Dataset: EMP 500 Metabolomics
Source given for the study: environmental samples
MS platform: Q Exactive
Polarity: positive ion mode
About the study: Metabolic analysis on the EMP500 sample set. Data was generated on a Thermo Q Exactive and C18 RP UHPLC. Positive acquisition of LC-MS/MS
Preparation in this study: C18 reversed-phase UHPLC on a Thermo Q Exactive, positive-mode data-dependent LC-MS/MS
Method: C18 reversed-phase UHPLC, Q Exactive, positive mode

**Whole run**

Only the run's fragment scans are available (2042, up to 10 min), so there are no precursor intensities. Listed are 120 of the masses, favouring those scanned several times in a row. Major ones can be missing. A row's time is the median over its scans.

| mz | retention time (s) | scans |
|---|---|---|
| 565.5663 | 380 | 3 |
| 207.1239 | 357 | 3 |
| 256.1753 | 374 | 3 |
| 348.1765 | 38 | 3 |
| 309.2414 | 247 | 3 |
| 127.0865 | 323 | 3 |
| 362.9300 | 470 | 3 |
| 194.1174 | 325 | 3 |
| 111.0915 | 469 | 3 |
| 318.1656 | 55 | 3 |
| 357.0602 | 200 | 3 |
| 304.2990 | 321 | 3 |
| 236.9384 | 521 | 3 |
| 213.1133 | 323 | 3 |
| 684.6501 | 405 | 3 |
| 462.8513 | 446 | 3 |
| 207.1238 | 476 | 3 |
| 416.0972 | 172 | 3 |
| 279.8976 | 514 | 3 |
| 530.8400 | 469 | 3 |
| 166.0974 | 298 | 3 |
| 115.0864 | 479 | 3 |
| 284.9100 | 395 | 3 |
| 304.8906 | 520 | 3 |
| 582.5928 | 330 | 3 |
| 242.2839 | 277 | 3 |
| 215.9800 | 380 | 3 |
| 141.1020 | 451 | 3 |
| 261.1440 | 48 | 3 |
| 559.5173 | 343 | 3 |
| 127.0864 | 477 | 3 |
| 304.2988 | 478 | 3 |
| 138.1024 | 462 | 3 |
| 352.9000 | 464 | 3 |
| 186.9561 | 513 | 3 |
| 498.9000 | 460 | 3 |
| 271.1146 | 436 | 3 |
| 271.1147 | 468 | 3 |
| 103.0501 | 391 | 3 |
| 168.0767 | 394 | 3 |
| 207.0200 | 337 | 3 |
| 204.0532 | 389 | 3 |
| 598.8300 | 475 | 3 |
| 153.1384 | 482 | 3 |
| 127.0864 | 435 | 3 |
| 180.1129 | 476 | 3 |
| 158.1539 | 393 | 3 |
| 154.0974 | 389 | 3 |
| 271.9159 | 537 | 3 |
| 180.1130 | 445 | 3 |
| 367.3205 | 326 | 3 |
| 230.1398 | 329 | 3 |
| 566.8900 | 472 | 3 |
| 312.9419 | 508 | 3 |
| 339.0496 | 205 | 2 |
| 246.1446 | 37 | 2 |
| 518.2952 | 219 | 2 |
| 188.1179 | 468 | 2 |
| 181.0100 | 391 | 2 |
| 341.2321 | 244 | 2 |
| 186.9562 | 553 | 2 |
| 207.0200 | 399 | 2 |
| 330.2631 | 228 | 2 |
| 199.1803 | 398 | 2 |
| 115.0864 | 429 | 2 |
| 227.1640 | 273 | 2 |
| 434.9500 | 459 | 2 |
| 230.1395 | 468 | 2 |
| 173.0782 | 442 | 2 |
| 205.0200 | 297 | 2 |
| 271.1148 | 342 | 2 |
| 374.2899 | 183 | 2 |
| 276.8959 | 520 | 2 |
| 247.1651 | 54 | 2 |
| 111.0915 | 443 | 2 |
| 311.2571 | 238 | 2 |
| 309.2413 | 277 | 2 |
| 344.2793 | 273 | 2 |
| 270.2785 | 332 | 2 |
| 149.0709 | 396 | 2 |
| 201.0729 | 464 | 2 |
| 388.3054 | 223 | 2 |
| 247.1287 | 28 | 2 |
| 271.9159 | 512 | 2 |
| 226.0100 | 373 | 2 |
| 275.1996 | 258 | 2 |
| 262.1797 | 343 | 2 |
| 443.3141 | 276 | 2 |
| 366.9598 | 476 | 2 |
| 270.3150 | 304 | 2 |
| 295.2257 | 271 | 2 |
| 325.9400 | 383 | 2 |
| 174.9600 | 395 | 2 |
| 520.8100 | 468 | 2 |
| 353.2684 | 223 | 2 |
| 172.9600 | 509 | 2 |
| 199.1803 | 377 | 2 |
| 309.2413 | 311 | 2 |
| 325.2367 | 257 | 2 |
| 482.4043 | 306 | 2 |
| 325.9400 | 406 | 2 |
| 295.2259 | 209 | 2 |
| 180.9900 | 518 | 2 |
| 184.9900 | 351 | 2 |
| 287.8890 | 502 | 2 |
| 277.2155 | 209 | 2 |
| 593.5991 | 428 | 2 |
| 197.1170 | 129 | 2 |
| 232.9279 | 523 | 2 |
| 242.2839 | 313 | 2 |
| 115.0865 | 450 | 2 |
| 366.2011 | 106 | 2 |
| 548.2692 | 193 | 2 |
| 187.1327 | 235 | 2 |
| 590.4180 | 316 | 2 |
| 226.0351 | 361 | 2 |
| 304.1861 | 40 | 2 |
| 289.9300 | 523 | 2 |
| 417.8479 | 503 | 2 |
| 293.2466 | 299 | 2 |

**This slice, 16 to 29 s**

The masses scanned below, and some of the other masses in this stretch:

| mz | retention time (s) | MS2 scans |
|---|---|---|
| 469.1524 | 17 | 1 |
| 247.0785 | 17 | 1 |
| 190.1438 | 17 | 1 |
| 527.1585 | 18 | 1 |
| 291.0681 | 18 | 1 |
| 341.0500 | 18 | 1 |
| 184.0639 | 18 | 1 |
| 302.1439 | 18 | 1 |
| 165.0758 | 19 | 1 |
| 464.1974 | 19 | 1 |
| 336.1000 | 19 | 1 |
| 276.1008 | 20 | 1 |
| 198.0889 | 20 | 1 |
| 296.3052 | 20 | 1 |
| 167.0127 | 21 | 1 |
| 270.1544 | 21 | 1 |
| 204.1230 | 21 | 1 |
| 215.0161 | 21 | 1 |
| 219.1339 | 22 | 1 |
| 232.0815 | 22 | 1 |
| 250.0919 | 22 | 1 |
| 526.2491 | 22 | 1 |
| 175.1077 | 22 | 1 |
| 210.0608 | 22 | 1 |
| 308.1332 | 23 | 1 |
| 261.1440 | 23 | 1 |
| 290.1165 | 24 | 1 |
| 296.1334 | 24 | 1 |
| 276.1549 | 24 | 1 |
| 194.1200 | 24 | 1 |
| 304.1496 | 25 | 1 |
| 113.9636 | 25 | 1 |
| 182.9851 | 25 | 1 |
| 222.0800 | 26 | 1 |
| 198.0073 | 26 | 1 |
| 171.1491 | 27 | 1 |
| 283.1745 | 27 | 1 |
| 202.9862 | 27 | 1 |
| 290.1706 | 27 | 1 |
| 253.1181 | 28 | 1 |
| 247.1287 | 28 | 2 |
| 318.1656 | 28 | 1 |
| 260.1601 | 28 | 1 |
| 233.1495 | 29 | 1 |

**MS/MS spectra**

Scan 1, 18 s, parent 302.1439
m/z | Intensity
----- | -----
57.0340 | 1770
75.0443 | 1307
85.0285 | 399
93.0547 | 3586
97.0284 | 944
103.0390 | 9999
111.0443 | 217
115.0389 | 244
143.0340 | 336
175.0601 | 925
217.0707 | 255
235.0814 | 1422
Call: Ion C10H24NO9+, likely [M+NH4]+ of C10H20O9; structure open. Estimated probability 0.99.
Peak assignments: 57.0340 = C3H5O+ | 75.0443 = C3H7O2+ | 93.0547 = C3H9O3+ | 97.0284 = C5H5O2+ | 103.0390 = C4H7O3+ | 175.0601 = C7H11O5+ | 235.0814 = C9H15O7+

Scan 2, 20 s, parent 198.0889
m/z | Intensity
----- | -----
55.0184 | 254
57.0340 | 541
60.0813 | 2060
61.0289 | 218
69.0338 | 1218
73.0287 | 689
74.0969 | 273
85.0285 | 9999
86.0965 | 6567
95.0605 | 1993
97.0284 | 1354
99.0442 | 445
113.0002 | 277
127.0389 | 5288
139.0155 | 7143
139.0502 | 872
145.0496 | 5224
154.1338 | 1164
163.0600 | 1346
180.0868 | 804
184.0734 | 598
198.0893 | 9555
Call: Candidate ion formulas, none certain: C6H17NO4P+ 0.19. Mass differences fit C3H9N to 139.0155. By mass alone: 95.0605 C5H7N2+, 86.0965 C5H12N+, 85.0285 C4H5O2+, 73.0287 C3H5O2+, 60.0813 C3H10N+, 57.0340 C3H5O+. Possible markers: 85.0285 (the acylcarnitine marker).

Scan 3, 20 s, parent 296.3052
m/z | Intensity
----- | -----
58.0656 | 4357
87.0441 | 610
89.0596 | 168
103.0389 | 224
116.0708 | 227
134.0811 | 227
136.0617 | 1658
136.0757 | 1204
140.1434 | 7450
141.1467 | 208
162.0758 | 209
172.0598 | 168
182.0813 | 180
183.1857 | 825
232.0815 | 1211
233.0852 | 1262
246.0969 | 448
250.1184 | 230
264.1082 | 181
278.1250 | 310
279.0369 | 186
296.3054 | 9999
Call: Ion formula probably C18H38N3+. Estimated probability 0.63.
Peak assignments: 58.0656 = C3H8N+ | 140.1434 = C9H18N+ (loss of C9H20N2) | 183.1857 = C11H23N2+ (loss of C7H15N) | 296.3054 = C18H38N3+ (precursor)

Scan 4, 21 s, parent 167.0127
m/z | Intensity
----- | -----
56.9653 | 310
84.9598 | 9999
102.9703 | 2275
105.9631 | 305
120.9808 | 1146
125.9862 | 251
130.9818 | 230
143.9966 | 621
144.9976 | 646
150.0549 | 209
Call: Likely inorganic or metal-containing ion. Estimated probability 0.80.

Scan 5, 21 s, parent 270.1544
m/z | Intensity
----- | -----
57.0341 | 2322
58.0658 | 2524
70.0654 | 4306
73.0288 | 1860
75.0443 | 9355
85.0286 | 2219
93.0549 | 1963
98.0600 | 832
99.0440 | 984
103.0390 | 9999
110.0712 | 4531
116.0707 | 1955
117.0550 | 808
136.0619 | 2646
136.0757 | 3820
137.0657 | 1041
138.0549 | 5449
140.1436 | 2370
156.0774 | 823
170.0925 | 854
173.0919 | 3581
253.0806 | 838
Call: By mass alone: 140.1436 C9H18N+, 93.0549 C3H9O3+, 85.0286 C4H5O2+, 75.0443 C3H7O2+, 73.0288 C3H5O2+, 70.0654 C4H8N+, 58.0658 C3H8N+, 57.0341 C3H5O+. Possible markers: 70.0654 (proline immonium).

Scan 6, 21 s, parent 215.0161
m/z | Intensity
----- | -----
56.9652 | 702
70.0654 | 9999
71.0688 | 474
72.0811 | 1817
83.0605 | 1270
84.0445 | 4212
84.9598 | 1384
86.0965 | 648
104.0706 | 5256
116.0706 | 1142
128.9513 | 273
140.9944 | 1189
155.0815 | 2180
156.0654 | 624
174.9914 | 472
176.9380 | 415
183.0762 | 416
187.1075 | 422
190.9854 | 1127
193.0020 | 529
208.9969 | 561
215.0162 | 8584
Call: Unknown.

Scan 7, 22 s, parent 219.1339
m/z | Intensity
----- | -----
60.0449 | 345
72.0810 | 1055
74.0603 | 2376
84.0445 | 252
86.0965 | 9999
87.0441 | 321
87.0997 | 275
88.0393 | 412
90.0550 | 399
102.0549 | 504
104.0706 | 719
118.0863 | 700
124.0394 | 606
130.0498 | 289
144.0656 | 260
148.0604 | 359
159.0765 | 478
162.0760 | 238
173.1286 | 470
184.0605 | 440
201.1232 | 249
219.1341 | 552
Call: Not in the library, but it fragments like gamma-Glutamyl-2-aminobutyric acid (CCC(NC(=O)CCC(N)C(=O)O)C(=O)O) offset by -13.9793 = +H2 -O. 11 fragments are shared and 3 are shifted. Likely C9H18N2O4, observed as [M+H]+. Most simply a carbonyl reduced to CH2, position undetermined. The scaffold is a hypothesis.
Peak assignments: 60.0449 = C2H6NO+ (loss of C7H13NO3) | 72.0810 = C4H10N+ (loss of C5H9NO4) | 74.0603 = C3H8NO+ (loss of C6H11NO3) | 84.0445 = C4H6NO+ (loss of C5H13NO3) | 86.0965 = C5H12N+ (loss of C4H7NO4) | 102.0549 = C4H8NO2+ (loss of C5H11NO2) | 118.0863 = C5H12NO2+ (loss of C4H7NO2) | 130.0498 = C5H8NO3+ (loss of C4H11NO) | 162.0760 = C6H12NO4+ (loss of C3H7N) | 173.1286 = C8H17N2O2+ (loss of CH2O2) | 219.1341 = C9H19N2O4+ (precursor)

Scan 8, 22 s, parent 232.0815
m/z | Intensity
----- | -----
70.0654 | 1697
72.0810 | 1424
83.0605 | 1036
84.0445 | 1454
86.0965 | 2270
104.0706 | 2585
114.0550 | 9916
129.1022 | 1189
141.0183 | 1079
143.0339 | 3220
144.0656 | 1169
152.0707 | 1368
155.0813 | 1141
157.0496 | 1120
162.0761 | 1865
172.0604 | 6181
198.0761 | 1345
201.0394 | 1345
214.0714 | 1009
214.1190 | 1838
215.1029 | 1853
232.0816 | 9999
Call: Composition C9H14NO6+; not identified further. Estimated probability 1.00.
Peak assignments: 70.0654 = C4H8N+ (loss of C5H6O6) | 72.0810 = C4H10N+ (loss of C5H4O6) | 84.0445 = C4H6NO+ (loss of C5H8O5) | 86.0965 = C5H12N+ (loss of C4H2O6) | 104.0706 = C4H10NO2+ (loss of C5H4O4) | 114.0550 = C5H8NO2+ (loss of C4H6O4) | 141.0183 = C6H5O4+ (loss of C3H9NO2) | 143.0339 = C6H7O4+ (loss of C3H7NO2) | 144.0656 = C6H10NO3+ (loss of C3H4O3) | 152.0707 = C8H10NO2+ (loss of CH4O4) | 157.0496 = C7H9O4+ (loss of C2H5NO2) | 162.0761 = C6H12NO4+ (loss of C3H2O2) | 172.0604 = C7H10NO4+ (loss of C2H4O2) | 201.0394 = C8H9O6+ (loss of CH5N) | 214.0714 = C9H12NO5+ (loss of H2O) | 232.0816 = C9H14NO6+ (precursor)

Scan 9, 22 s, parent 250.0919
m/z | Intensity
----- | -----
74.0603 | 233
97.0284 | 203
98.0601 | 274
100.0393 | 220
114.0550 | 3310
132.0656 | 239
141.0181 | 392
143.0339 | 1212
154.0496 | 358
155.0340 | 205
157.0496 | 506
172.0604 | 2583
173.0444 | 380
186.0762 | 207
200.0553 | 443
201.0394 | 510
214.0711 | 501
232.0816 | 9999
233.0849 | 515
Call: Ion C9H16NO7+, likely [M+H]+ of C9H15NO7; structure open. Estimated probability 0.91.
Peak assignments: 114.0550 = C5H8NO2+ (loss of C4H8O5) | 143.0339 = C6H7O4+ (loss of C3H9NO3) | 157.0496 = C7H9O4+ (loss of C2H7NO3) | 172.0604 = C7H10NO4+ (loss of C2H6O3) | 200.0553 = C8H10NO5+ | 201.0394 = C8H9O6+ | 214.0711 = C9H12NO5+ (loss of 2 H2O) | 232.0816 = C9H14NO6+ (loss of H2O)

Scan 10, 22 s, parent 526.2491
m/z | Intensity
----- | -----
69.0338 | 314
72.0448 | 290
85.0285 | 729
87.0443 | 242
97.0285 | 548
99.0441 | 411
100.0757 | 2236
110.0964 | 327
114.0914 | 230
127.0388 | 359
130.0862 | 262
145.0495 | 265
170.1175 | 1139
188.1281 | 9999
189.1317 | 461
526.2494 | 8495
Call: Ion formula probably C22H40NO13+. Estimated probability 0.67.
Peak assignments: 85.0285 = C4H5O2+ | 97.0285 = C5H5O2+ | 99.0441 = C5H7O2+ | 100.0757 = C5H10NO+ | 170.1175 = C9H16NO2+ | 188.1281 = C9H18NO3+ | 526.2494 = C22H40NO13+ (precursor)

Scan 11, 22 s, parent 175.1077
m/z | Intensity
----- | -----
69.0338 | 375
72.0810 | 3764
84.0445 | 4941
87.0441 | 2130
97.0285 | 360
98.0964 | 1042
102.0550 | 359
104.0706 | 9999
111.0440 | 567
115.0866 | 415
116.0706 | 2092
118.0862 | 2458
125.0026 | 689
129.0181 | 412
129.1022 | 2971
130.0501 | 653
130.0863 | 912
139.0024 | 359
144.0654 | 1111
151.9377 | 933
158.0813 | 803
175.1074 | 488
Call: Ion C7H15N2O3+, likely [M+H]+ of C7H14N2O3; structure open. Estimated probability 0.90.
Peak assignments: 72.0810 = C4H10N+ (loss of C3H5NO3) | 84.0445 = C4H6NO+ (loss of C3H9NO2) | 87.0441 = C4H7O2+ (loss of C3H8N2O) | 98.0964 = C6H12N+ (loss of CH3NO3) | 104.0706 = C4H10NO2+ (loss of C3H5NO) | 111.0440 = C6H7O2+ | 115.0866 = C5H11N2O+ (loss of C2H4O2) | 116.0706 = C5H10NO2+ (loss of C2H5NO) | 118.0862 = C5H12NO2+ (loss of C2H3NO) | 129.1022 = C6H13N2O+ (loss of CH2O2) | 130.0501 = C5H8NO3+ (loss of C2H7N) | 130.0863 = C6H12NO2+ (loss of CH3NO) | 144.0654 = C6H10NO3+ (loss of CH5N) | 158.0813 = C7H12NO3+ (loss of NH3) | 175.1074 = C7H15N2O3+ (precursor)

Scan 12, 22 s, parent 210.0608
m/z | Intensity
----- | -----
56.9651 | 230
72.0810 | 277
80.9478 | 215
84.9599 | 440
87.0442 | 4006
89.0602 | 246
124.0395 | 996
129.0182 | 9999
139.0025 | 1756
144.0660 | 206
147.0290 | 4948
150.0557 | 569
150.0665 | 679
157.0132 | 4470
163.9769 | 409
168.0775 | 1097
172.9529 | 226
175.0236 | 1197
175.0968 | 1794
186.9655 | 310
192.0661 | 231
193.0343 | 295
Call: Likely Citric acid, O=C(O)CC(O)(CC(=O)O)C(=O)O (C6H8O7, [M+NH4]+). Estimated probability 0.88.
Peak assignments: 87.0442 = C4H7O2+ (loss of C2H5NO5) | 129.0182 = C5H5O4+ | 147.0290 = C5H7O5+ (loss of CH5NO2) | 157.0132 = C6H5O5+ (loss of 2 H2O + NH3) | 175.0236 = C6H7O6+ (loss of H2O + NH3)
Ranked candidates for C6H8O7 [M+NH4]+: 0.88 Citric acid, O=C(O)CC(O)(CC(=O)O)C(=O)O | 0.12 not listed

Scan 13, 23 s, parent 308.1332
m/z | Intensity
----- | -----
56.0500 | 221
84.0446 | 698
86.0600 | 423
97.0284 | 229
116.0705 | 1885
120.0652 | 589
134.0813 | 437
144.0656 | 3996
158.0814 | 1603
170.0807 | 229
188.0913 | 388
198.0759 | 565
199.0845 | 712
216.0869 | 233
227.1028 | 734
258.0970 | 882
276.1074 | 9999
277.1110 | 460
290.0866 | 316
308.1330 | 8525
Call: Ion C12H22NO8+, likely [M+H]+ of C12H21NO8; structure open. Estimated probability 0.84.
Peak assignments: 84.0446 = C4H6NO+ | 86.0600 = C4H8NO+ | 116.0705 = C5H10NO2+ (loss of C7H12O6) | 120.0652 = C4H10NO3+ (loss of C8H12O5) | 134.0813 = C5H12NO3+ (loss of C7H10O5) | 144.0656 = C6H10NO3+ (loss of C6H12O5) | 158.0814 = C7H12NO3+ (loss of C5H10O5) | 198.0759 = C9H12NO4+ | 258.0970 = C11H16NO6+ | 276.1074 = C11H18NO7+ (loss of CH4O) | 308.1330 = C12H22NO8+ (precursor)
Ranked candidates for C12H21NO8 [M+H]+: 0.22 COC1OC(CO)C(OC)C(O)C1NC(=O)CCC(=O)O | 0.10 CCC(=O)NC1C(O)OC(CO)C(O)C1OC(C)C(=O)O | 0.04 COC1OC(CO)C(O)C(OC(C)C(=O)O)C1NC(C)=O | 0.64 not listed

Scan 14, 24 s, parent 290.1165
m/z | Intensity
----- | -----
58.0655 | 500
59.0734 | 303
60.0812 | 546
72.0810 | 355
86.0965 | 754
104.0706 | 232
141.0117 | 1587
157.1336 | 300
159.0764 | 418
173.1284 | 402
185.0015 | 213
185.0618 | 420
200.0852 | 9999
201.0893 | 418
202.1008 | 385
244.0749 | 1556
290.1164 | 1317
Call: Candidate ion formulas, none certain: C11H20N3O4S+ 0.31. Mass differences fit C2H6O to 244.0749. By mass alone: 86.0965 C5H12N+, 60.0812 C3H10N+, 58.0655 C3H8N+.

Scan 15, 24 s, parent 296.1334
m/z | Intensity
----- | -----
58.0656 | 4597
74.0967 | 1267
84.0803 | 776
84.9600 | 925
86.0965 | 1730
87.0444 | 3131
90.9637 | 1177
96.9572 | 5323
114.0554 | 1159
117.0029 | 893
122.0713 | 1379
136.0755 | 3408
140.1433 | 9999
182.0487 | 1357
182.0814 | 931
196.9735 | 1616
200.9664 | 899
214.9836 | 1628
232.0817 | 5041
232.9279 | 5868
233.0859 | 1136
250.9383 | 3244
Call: Composition C11H22NO8+; not identified further. This scan alone may not settle the call. Estimated probability 0.95.
Peak assignments: 87.0444 = C4H7O2+ | 182.0814 = C9H12NO3+ | 232.0817 = C9H14NO6+

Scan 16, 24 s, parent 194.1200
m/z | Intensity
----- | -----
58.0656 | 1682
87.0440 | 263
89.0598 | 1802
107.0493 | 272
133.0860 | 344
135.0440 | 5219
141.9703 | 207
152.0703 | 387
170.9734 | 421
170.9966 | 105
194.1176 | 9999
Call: Ion C11H16NO2+, likely [M+H]+ of C11H15NO2; structure open. Estimated probability 0.83.
Peak assignments: 58.0656 = C3H8N+ (loss of C8H8O2) | 87.0440 = C4H7O2+ (loss of C7H9N) | 107.0493 = C7H7O+ (loss of C4H9NO) | 135.0440 = C8H7O2+ (loss of C3H9N) | 152.0703 = C8H10NO2+ (loss of C3H6) | 194.1176 = C11H16NO2+ (precursor)
Ranked candidates for C11H15NO2 [M+H]+: 0.20 Butyl 4-aminobenzoate, CCCCOC(=O)c1ccc(N)cc1 | 0.04 pentyl pyridine-4-carboxylate, CCCCCOC(=O)c1ccncc1 | 0.76 not listed

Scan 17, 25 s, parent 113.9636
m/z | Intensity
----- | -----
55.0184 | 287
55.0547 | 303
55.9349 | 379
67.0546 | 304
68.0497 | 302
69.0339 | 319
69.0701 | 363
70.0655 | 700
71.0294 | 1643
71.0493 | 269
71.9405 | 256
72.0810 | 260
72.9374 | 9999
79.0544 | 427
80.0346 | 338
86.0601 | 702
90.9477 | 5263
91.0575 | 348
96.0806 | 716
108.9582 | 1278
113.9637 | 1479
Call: Probably not a sample metabolite as such: iron adduct ion, FeC2H4NO+. Estimated probability 0.97.

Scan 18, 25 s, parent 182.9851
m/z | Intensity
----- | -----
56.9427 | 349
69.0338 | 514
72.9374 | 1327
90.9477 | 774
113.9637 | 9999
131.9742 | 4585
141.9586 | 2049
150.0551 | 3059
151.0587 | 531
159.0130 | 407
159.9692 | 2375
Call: Likely inorganic or metal-containing ion. Estimated probability 0.80.

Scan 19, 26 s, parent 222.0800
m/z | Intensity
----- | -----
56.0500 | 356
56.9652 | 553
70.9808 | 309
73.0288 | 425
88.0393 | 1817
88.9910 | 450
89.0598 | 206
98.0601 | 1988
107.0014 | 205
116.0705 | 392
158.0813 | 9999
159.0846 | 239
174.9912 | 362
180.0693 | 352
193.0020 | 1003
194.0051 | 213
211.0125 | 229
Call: Ion C8H16NO4S+, likely [M+H]+ of C8H15NO4S; structure open. Estimated probability 0.96.
Peak assignments: 73.0288 = C3H5O2+ (loss of C5H11NO2S) | 88.0393 = C3H6NO2+ (loss of C5H10O2S) | 98.0601 = C5H8NO+ (loss of C3H8O3S) | 158.0813 = C7H12NO3+ (loss of CH4OS)

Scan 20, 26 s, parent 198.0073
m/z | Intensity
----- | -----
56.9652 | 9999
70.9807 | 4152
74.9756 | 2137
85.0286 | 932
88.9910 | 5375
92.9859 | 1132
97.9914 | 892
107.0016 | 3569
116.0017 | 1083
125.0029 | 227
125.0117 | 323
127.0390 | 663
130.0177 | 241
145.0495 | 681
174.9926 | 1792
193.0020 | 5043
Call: Probably not a sample metabolite as such: calcium adduct ion, CaC6H8NO4+. Estimated probability 0.67.

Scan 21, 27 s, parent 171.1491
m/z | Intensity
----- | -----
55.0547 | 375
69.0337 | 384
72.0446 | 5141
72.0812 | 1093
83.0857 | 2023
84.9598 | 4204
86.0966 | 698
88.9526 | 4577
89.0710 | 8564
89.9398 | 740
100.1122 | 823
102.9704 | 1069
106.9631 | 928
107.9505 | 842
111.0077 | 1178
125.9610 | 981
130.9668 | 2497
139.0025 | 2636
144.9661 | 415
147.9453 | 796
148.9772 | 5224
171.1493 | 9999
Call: Composition C9H19N2O+; not identified further.

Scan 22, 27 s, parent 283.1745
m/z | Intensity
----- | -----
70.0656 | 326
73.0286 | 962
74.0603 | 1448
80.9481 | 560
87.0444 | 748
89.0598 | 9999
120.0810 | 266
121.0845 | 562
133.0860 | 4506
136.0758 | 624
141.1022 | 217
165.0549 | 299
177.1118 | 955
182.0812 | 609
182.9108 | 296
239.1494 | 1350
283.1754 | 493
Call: [M+H]+ of C12H26O7; best candidate, uncertain: Hexaethylene glycol, OCCOCCOCCOCCOCCOCCO. Estimated probability 0.58. Class: Organooxygen compounds.
Peak assignments: 73.0286 = C3H5O2+ | 87.0444 = C4H7O2+ | 89.0598 = C4H9O2+ (loss of C8H18O5) | 133.0860 = C6H13O3+ (loss of C6H14O4) | 177.1118 = C8H17O4+ (loss of C4H10O3) | 239.1494 = C10H23O6+ (loss of C2H4O) | 283.1754 = C12H27O7+ (precursor)
Ranked candidates for C12H26O7 [M+H]+: 0.58 Hexaethylene glycol, OCCOCCOCCOCCOCCOCCO | 0.42 not listed

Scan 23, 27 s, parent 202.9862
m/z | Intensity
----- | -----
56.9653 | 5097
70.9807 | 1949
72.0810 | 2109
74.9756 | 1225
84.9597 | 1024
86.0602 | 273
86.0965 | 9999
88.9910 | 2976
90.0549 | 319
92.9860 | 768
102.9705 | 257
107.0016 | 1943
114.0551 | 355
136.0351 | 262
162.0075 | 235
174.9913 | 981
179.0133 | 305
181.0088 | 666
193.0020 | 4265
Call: Probably not a sample metabolite as such: calcium adduct ion, CaC5H7O6+. Estimated probability 0.64.

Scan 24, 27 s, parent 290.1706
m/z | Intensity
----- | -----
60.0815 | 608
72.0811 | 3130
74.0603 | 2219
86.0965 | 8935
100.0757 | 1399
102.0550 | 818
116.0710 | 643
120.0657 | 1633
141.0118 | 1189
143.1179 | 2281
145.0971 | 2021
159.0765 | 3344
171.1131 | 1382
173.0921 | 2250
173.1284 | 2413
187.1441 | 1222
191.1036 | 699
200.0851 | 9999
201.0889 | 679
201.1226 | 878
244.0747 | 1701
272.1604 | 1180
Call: Ion C12H24N3O5+, likely [M+H]+ of C12H23N3O5; structure open. Estimated probability 0.86.
Peak assignments: 60.0815 = C3H10N+ | 72.0811 = C4H10N+ | 74.0603 = C3H8NO+ | 86.0965 = C5H12N+ | 100.0757 = C5H10NO+ (loss of C7H14N2O4) | 102.0550 = C4H8NO2+ (loss of C8H16N2O3) | 116.0710 = C5H10NO2+ (loss of C7H14N2O3) | 120.0657 = C4H10NO3+ (loss of C8H14N2O2) | 143.1179 = C7H15N2O+ (loss of C5H9NO4) | 145.0971 = C6H13N2O2+ (loss of C6H11NO3) | 159.0765 = C6H11N2O3+ (loss of C6H13NO2) | 171.1131 = C8H15N2O2+ (loss of C4H9NO3) | 173.0921 = C7H13N2O3+ (loss of C5H11NO2) | 173.1284 = C8H17N2O2+ (loss of C4H7NO3) | 187.1441 = C9H19N2O2+ (loss of C3H5NO3) | 191.1036 = C7H15N2O4+ (loss of C5H9NO) | 201.1226 = C9H17N2O3+ (loss of C3H7NO2) | 272.1604 = C12H22N3O4+ (loss of H2O)

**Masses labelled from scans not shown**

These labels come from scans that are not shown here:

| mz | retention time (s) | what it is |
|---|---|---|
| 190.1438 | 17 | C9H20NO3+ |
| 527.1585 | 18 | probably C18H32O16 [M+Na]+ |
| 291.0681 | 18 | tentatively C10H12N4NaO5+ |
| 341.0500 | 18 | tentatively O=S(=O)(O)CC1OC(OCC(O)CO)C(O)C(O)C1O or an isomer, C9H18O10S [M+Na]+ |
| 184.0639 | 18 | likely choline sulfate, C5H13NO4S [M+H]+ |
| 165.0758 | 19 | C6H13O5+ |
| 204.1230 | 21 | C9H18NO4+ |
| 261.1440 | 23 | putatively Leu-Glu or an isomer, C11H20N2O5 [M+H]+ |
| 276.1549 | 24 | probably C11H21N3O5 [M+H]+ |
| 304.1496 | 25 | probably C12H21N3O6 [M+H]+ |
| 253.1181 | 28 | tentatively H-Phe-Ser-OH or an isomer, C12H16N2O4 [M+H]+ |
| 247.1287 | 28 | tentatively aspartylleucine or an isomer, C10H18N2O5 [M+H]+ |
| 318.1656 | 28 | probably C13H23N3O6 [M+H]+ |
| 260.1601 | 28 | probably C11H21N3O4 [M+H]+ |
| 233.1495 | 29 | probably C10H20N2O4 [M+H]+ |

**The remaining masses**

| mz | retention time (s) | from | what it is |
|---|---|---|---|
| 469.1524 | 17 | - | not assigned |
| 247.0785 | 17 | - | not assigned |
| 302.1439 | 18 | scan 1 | probably C10H20O9 [M+NH4]+ |
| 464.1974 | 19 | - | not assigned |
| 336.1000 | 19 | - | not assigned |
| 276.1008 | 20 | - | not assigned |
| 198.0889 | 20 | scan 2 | not assigned |
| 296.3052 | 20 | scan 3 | tentatively C18H38N3+ |
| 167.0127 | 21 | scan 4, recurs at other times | probably an inorganic or metal-containing ion (perhaps background, or a peak's tail) |
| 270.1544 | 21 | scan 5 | not assigned |
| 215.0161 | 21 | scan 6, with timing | probably [M+Na]+ of the molecule that gives 210.0608 (likely Citric acid) |
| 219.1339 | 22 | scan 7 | probably C9H18N2O4 [M+H]+ |
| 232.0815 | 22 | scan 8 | C9H14NO6+ |
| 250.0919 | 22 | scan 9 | probably C9H15NO7 [M+H]+ |
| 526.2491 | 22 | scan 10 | tentatively C22H40NO13+ |
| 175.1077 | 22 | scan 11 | probably C7H14N2O3 [M+H]+ |
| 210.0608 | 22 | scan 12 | likely Citric acid, C6H8O7 [M+NH4]+ |
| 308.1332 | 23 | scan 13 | probably C12H21NO8 [M+H]+ |
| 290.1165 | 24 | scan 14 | not assigned |
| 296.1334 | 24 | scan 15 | probably C11H22NO8+ |
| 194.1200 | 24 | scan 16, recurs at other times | probably C11H15NO2 [M+H]+ (perhaps background, or a peak's tail) |
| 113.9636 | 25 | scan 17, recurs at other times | probably an iron adduct ion (perhaps background, or a peak's tail) |
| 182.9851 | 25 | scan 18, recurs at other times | probably an inorganic or metal-containing ion (perhaps background, or a peak's tail) |
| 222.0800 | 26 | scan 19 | probably C8H15NO4S [M+H]+ |
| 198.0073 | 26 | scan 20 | probably a calcium adduct ion |
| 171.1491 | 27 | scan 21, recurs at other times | probably C9H19N2O+ (perhaps background, or a peak's tail) |
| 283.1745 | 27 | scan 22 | tentatively Hexaethylene glycol, C12H26O7 [M+H]+, usually a lab contaminant |
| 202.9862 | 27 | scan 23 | probably a calcium adduct ion |
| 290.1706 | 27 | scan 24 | probably C12H23N3O5 [M+H]+ |

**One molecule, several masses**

- At 22 s, 2 masses probably come from one molecule, likely Citric acid (C6H8O7): 210.0608 [M+NH4]+ and 215.0161 [M+Na]+.